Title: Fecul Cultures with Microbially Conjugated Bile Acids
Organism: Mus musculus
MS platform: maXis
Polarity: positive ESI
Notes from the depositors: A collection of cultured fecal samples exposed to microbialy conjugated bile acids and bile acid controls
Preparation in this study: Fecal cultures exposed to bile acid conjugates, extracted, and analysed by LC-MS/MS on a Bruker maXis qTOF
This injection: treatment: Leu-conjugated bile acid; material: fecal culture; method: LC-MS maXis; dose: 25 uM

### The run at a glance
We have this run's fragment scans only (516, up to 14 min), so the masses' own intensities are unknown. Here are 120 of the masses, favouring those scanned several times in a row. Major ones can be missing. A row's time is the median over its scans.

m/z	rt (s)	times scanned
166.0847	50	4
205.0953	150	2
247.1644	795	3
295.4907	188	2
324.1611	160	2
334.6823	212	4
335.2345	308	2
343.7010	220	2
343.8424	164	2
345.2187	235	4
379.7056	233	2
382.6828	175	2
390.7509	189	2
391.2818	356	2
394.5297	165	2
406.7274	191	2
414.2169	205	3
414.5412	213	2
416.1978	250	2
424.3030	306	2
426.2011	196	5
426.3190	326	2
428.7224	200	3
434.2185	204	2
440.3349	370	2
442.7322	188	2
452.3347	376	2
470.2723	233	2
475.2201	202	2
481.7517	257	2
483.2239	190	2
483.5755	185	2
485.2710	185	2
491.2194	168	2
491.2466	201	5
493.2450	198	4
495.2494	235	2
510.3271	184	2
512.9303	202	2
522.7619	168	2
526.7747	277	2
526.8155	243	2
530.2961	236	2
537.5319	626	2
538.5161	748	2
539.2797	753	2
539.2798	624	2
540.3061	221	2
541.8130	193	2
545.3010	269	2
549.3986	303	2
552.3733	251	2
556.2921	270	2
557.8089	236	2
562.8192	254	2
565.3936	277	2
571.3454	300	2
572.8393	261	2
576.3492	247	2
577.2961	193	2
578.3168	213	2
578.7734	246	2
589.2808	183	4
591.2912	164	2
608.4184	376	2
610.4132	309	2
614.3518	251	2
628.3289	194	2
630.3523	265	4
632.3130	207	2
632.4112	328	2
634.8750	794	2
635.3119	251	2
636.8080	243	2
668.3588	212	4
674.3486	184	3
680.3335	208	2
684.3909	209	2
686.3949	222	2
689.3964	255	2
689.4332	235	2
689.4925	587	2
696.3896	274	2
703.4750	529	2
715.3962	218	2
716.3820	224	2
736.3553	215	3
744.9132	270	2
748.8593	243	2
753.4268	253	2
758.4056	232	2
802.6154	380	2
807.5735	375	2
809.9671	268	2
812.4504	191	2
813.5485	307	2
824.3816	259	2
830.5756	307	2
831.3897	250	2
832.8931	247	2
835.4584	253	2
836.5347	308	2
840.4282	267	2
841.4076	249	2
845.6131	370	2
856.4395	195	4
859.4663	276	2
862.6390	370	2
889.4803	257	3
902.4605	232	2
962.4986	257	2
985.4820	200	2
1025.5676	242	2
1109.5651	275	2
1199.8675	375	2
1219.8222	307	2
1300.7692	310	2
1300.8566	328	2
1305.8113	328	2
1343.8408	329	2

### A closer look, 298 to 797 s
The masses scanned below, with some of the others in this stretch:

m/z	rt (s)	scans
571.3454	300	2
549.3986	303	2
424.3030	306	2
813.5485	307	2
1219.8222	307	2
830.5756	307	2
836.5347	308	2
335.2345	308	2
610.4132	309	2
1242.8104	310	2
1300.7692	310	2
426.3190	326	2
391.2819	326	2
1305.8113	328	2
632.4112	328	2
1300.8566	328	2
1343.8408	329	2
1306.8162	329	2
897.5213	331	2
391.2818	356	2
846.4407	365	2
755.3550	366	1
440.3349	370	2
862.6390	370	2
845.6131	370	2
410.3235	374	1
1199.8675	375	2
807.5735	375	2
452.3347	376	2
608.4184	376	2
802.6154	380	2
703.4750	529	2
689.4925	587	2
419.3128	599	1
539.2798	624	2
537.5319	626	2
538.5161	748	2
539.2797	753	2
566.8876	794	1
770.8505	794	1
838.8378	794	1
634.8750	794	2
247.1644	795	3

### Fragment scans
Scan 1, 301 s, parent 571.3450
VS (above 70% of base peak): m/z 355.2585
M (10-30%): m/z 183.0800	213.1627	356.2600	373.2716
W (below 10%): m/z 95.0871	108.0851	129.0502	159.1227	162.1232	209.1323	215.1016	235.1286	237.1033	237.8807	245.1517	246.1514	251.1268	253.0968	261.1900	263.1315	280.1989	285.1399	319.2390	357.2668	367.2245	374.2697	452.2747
Ion formula C30H51O10+; adduct and structure open. This scan alone may not settle the call. Some main peaks are unassigned, so the spectrum may be mixed.

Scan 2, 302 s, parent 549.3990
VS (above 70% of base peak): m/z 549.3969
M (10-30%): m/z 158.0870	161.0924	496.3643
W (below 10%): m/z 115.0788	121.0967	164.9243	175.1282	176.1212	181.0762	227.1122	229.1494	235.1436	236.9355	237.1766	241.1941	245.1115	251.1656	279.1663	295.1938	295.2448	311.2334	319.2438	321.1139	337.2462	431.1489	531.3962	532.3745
Tentatively Arg-UDCA, CC(CCC(=O)NC(CCCNC(=N)N)C(=O)O)C1CCC2C3C(O)CC4CC(O)CCC4(C)C3CCC12C or a related isomer (C30H52N4O5, [M+H]+). This scan alone may not settle the call. Estimated probability 0.67.
Fragment ions:
- 121.0967: C4H13N2O2+
- 227.1122: C9H15N4O3+
- 235.1436: C13H19N2O2+
- 237.1766: C10H25N2O4+
- 241.1941: C18H25+
- 245.1115: C10H17N2O5+
- 295.1938: C11H27N4O5+
- 295.2448: C16H31N4O+
- 311.2334: C22H31O+
- 337.2462: C19H33N2O3+
- 532.3745: C30H50N3O5+ (loss of NH3)
- 549.3969: C30H53N4O5+ precursor
Possible structures for C30H52N4O5 [M+H]+ (probability):
- Arg-UDCA, CC(CCC(=O)NC(CCCNC(=N)N)C(=O)O)C1CCC2C3C(O)CC4CC(O)CCC4(C)C3CCC12C (0.25)
- Arg-DCA, CC(CCC(=O)NC(CCCNC(=N)N)C(=O)O)C1CCC2C3CCC4CC(O)CCC4(C)C3CC(O)C12C (0.06)
- something else (0.69)

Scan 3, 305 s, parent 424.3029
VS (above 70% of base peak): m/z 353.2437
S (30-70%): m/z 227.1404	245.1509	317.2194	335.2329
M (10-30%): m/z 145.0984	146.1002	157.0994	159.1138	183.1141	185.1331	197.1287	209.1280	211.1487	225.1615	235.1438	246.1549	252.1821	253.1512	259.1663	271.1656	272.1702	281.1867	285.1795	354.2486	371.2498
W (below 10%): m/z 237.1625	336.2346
Ion formula C24H42NO5+; adduct and structure open.

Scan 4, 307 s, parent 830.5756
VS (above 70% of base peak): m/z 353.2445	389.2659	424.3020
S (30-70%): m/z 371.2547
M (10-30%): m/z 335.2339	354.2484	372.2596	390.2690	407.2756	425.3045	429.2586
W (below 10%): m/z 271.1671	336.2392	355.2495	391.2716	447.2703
Tentatively 3-alpha-7-beta-12-keto, CC(CCC(=O)O)C1CCC2C3C(O)CC4CC(O)CCC4(C)C3CC(=O)C12C (C24H38O5, [2M+NH4]+). Another ion of the same compound would help confirm this. Estimated probability 0.62.
Fragment ions:
- 271.1671: C18H23O2+
- 335.2339: C24H31O+
- 353.2445: C24H33O2+
- 371.2547: C24H35O3+
- 389.2659: C24H37O4+
- 407.2756: C24H39O5+
- 424.3020: C24H42NO5+
- 429.2586: C26H37O5+
- 447.2703: C26H39O6+

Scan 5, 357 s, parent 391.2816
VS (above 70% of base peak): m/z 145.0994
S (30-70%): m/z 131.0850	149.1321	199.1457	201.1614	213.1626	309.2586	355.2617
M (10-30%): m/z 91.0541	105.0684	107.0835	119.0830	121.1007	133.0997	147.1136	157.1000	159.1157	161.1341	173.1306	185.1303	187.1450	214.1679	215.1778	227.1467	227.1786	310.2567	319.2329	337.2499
Tentatively 12-Ketolithocholic acid, CC(CCC(=O)O)C1CCC2C3CCC4CC(O)CCC4(C)C3CC(=O)C12C (C24H38O4, [M+H]+). Estimated probability 0.55. Likely class: Steroids and steroid derivatives.
Fragment ions:
- 91.0541: C7H7+
- 105.0684: C8H9+
- 107.0835: C8H11+
- 119.0830: C9H11+
- 121.1007: C9H13+
- 131.0850: C10H11+
- 133.0997: C10H13+
- 145.0994: C11H13+
- 149.1321: C11H17+
- 157.1000: C12H13+
- 159.1157: C12H15+
- 173.1306: C13H17+
- 185.1303: C14H17+
- 187.1450: C14H19+
- 199.1457: C15H19+ (loss of C9H20O4)
- 201.1614: C15H21+ (loss of C9H18O4)
- 213.1626: C16H21+ (loss of C8H18O4)
- 215.1778: C16H23+ (loss of C8H16O4)
- 227.1786: C17H23+ (loss of C7H16O4)
- 337.2499: C24H33O+ (loss of 3 H2O)
- 355.2617: C24H35O2+ (loss of 2 H2O)
Possible structures for C24H38O4 [M+H]+ (probability):
- 12-Ketolithocholic acid, CC(CCC(=O)O)C1CCC2C3CCC4CC(O)CCC4(C)C3CC(=O)C12C (0.55)
- CC(CC(O)C(=O)O)C1CCC2C3CCC4CCCCC4(C)C3CC(=O)C12C (0.05)
- 7beta-Hydroxy-12-oxo-5beta-cholan-24-oic Acid, CC(CCC(=O)O)C1CCC2C3C(O)CC4CCCCC4(C)C3CC(=O)C12C (0.04)
- something else (0.36)

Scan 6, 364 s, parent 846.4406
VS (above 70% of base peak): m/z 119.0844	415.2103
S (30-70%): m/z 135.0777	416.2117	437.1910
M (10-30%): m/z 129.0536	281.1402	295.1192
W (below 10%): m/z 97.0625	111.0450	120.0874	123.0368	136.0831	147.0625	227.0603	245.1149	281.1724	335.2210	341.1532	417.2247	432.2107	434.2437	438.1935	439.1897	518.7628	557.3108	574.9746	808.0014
Best ion formula, uncertain: C48H64NO12+. Another ion of the same compound would help confirm this. Estimated probability 0.76.
Fragment ions:
- 97.0625: C6H9O+
- 119.0844: C9H11+
- 129.0536: C6H9O3+
- 135.0777: C9H11O+
- 147.0625: C6H11O4+
- 245.1149: C15H17O3+
- 417.2247: C24H33O6+
- 432.2107: C27H30NO4+
- 437.1910: C26H29O6+

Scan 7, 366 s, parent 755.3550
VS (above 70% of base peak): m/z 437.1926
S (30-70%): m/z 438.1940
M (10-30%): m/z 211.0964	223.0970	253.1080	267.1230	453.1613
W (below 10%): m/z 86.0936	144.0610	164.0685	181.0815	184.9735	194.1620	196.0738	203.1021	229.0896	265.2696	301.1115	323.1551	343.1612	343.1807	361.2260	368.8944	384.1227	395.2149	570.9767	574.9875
No annotation.

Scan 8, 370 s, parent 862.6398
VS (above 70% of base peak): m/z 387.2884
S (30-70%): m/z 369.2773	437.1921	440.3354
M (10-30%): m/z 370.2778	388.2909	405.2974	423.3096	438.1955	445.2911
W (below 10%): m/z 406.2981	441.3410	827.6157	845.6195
Best ion formula, uncertain: C50H88NO10+. Another ion of the same compound would help confirm this. Estimated probability 0.78.
Fragment ions:
- 369.2773: C25H37O2+
- 405.2974: C25H41O4+
- 437.1921: C26H29O6+
- 440.3354: C25H46NO5+
- 445.2911: C27H41O5+

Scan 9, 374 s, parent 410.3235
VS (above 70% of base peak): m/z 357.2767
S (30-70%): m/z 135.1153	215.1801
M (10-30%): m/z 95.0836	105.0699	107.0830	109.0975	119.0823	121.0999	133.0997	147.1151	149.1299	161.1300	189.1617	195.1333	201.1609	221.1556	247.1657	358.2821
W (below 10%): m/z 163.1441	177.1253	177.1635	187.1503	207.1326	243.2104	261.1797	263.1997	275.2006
Likely Deoxycholic acid, CC(CCC(=O)O)C1CCC2C3CCC4CC(O)CCC4(C)C3CC(O)C12C or a close isomer (C24H40O4, [M+NH4]+). Estimated probability 0.83. Likely class: Steroids and steroid derivatives.
Fragment ions:
- 95.0836: C7H11+
- 105.0699: C8H9+
- 121.0999: C9H13+
- 133.0997: C10H13+
- 135.1153: C10H15+
- 147.1151: C11H15+
- 149.1299: C11H17+
- 161.1300: C12H17+
- 177.1253: C12H17O+
- 177.1635: C13H21+
- 189.1617: C14H21+
- 201.1609: C15H21+
- 263.1997: C17H27O2+ (loss of C7H17NO2)
- 357.2767: C24H37O2+ (loss of 2 H2O + NH3)
Possible structures for C24H40O4 [M+NH4]+ (probability):
- Deoxycholic acid, CC(CCC(=O)O)C1CCC2C3CCC4CC(O)CCC4(C)C3CC(O)C12C (0.40)
- Hyodeoxycholic acid, CC(CCC(=O)O)C1CCC2C3CC(O)C4CC(O)CCC4(C)C3CCC12C (0.08)
- ChenoDeoxyCholic acid, CC(CCC(=O)O)C1CCC2C3C(O)CC4CC(O)CCC4(C)C3CCC12C (0.08)
- CC(CCC(=O)O)C1CCC2C3CCC4CC(O)CCC4(C)C3C(O)CC12C (0.04)
- 11beta,12beta-Dihydroxy-5beta-cholan-24-oic Acid, CC(CCC(=O)O)C1CCC2C3CCC4CCCCC4(C)C3C(O)C(O)C12C (0.04)
- something else (0.36)

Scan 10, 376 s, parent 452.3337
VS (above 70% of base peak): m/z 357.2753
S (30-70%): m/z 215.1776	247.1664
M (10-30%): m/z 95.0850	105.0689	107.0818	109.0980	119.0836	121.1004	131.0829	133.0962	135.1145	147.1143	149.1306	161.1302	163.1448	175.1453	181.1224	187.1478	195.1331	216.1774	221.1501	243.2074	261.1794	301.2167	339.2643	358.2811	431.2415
Tentatively CC(=O)OC1CCC2(C)C(CCC3C2CC(O)C2(C)C(C(C)CCC(=O)O)CCC32)C1 or a related isomer (C26H42O5, [M+NH4]+). Estimated probability 0.51. Likely class: Steroids and steroid derivatives.
Fragment ions:
- 95.0850: C7H11+
- 105.0689: C8H9+
- 119.0836: C9H11+
- 121.1004: C9H13+
- 131.0829: C10H11+
- 135.1145: C10H15+
- 147.1143: C11H15+
- 149.1306: C11H17+
- 161.1302: C12H17+
- 175.1453: C13H19+
- 181.1224: C11H17O2+
- 187.1478: C14H19+
- 215.1776: C16H23+
- 221.1501: C14H21O2+
- 243.2074: C18H27+
- 247.1664: C16H23O2+
- 339.2643: C24H35O+
- 357.2753: C24H37O2+
Possible structures for C26H42O5 [M+NH4]+ (probability):
- CC(=O)OC1CCC2(C)C(CCC3C2CC(O)C2(C)C(C(C)CCC(=O)O)CCC32)C1 (0.30)
- CC(=O)OC1CC2C(CCC3CC(O)CCC32C)C2CCC(C(C)CCC(=O)O)C12C (0.13)
- CC(=O)OC1CCC2(C)C(C1)CC(O)C1C2CCC2(C)C(C(C)CCC(=O)O)CCC12 (0.10)
- CC(=O)OC1CC2CC(O)CCC2(C)C2CCC3(C)C(C(C)CCC(=O)O)CCC3C12 (0.05)
- CC(=O)OC1CCC2(C)C3CCC4(C)C(C(C)CCC(=O)O)CCC4C3CCC2(O)C1 (0.05)
- something else (0.37)

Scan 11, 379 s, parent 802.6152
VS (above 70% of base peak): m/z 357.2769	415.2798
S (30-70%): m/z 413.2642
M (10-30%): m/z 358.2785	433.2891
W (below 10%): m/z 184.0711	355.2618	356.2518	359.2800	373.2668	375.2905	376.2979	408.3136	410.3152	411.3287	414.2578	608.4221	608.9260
Best ion formula, uncertain: C48H84NO8+. Another ion of the same compound would help confirm this. Estimated probability 0.86.
Fragment ions:
- 355.2618: C24H35O2+
- 357.2769: C24H37O2+
- 373.2668: C24H37O3+
- 413.2642: C26H37O4+
- 415.2798: C26H39O4+

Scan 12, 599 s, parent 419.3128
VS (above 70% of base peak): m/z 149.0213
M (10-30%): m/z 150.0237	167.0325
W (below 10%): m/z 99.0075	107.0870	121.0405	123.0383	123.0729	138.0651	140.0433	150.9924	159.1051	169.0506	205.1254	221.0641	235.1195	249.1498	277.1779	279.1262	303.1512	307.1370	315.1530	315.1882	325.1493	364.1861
Likely formula C26H42O4 ([M+H]+, ion C26H43O4+). Estimated probability 0.79. Likely class: Benzene and substituted derivatives.
Fragment ions:
- 99.0075: C4H3O3+
- 149.0213: C8H5O3+
- 167.0325: C8H7O4+
- 277.1779: C17H25O3+ (loss of C9H18O)

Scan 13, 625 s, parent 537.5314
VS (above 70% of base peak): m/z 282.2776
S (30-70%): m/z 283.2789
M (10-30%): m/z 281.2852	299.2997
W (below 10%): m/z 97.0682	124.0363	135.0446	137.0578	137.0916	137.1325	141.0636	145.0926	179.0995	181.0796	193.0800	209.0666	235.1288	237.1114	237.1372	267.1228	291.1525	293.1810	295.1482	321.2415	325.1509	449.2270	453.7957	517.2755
Best ion formula, uncertain: C34H69N2O2+. Estimated probability 0.66. Likely class: Fatty Acyls.
Fragment ions:
- 137.0578: C8H9O2+
- 137.1325: C10H17+
- 282.2776: C18H36NO+
Possible structures for C34H68N2O2 [M+H]+ (probability):
- N-[2-(hexadecanoylamino)ethyl]hexadecanamide, CCCCCCCCCCCCCCCC(=O)NCCNC(=O)CCCCCCCCCCCCCCC (0.40)
- something else (0.60)

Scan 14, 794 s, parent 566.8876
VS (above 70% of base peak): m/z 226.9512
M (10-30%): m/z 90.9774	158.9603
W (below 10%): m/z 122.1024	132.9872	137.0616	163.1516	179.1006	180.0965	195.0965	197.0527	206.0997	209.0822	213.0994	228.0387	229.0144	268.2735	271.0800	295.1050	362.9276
Reads as salt cluster ion. Estimated probability 0.80.

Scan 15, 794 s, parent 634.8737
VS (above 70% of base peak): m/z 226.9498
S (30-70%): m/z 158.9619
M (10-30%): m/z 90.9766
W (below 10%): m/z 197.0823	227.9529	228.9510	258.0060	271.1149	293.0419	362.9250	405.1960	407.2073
Reads as salt cluster ion. Estimated probability 0.80.

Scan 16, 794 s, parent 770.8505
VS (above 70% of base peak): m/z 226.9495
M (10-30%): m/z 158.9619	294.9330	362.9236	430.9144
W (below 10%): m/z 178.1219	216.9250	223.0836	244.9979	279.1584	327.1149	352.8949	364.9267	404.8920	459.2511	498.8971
Reads as salt cluster ion. This scan alone may not settle the call. Estimated probability 0.88.

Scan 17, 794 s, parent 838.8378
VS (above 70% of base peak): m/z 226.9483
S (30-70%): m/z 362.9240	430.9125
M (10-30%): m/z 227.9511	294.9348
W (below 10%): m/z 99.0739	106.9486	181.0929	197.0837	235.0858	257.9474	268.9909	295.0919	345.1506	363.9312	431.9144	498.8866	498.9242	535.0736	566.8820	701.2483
Reads as salt cluster ion. Estimated probability 0.89.

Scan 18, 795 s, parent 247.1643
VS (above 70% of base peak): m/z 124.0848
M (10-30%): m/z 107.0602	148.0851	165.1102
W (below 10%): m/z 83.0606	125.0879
Best ion formula, uncertain: C12H19N6+. Estimated probability 0.74.
Fragment ions:
- 83.0606: C4H7N2+ (loss of C8H12N4)
- 107.0602: C6H7N2+ (loss of C6H12N4)
- 124.0848: C6H10N3+ (loss of C6H9N3)
- 148.0851: C8H10N3+ (loss of C4H9N3)

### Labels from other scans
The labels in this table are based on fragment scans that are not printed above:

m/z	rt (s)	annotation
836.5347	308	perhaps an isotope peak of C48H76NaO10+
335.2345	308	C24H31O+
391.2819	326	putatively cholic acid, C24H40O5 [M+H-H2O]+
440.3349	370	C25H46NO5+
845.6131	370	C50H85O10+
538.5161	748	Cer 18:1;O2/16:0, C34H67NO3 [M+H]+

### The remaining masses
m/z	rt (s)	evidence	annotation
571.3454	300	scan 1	probably C30H51O10+ (the spectrum may be mixed)
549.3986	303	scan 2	tentatively Arg-UDCA or an isomer, C30H52N4O5 [M+H]+
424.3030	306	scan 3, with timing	probably [M+NH4]+ of the molecule that gives 830.5756 (tentatively 3-alpha-7-beta-12-keto)
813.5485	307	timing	probably [2M+H]+ of the molecule that gives 830.5756 (tentatively 3-alpha-7-beta-12-keto)
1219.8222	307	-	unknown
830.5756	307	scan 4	tentatively 3-alpha-7-beta-12-keto, C24H38O5 [2M+NH4]+
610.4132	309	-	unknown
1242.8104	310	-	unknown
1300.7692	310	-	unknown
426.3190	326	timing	probably [M+NH4]+ of the molecule that gives 391.2819 (putatively cholic acid)
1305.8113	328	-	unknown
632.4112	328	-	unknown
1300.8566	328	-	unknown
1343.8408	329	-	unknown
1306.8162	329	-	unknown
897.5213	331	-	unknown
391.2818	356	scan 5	tentatively 12-Ketolithocholic acid, C24H38O4 [M+H]+
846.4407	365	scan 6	tentatively C48H64NO12+
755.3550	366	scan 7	unknown
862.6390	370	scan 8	tentatively C50H88NO10+
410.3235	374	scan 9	likely Deoxycholic acid or an isomer, C24H40O4 [M+NH4]+
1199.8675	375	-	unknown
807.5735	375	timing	probably [2M+Na]+ of the molecule that gives 410.3235 (likely Deoxycholic acid or an isomer)
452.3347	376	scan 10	tentatively CC(=O)OC1CCC2(C)C(CCC3C2CC(O)C2(C)C(C(C)CCC(=O)O)CCC32)C1 or an isomer, C26H42O5 [M+NH4]+
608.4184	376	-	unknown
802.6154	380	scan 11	tentatively C48H84NO8+
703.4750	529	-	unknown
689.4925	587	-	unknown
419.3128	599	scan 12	probably C26H42O4 [M+H]+
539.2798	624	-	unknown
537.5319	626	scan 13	tentatively C34H69N2O2+
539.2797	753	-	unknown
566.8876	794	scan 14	probably a salt cluster ion
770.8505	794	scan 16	probably a salt cluster ion
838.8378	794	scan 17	probably a salt cluster ion
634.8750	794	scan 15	probably a salt cluster ion
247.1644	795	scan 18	tentatively C12H19N6+

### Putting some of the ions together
- At 307 s, 3 masses probably come from one molecule, tentatively 3-alpha-7-beta-12-keto (C24H38O5): 830.5756 [2M+NH4]+, 424.3030 [M+NH4]+ and 813.5485 [2M+H]+.
- At 326 s, 2 masses probably come from one molecule, putatively cholic acid (C24H40O5): 391.2819 [M+H-H2O]+ and 426.3190 [M+NH4]+.
- At 374 s, 2 masses probably come from one molecule, likely Deoxycholic acid or an isomer (C24H40O4): 410.3235 [M+NH4]+ and 807.5735 [2M+Na]+.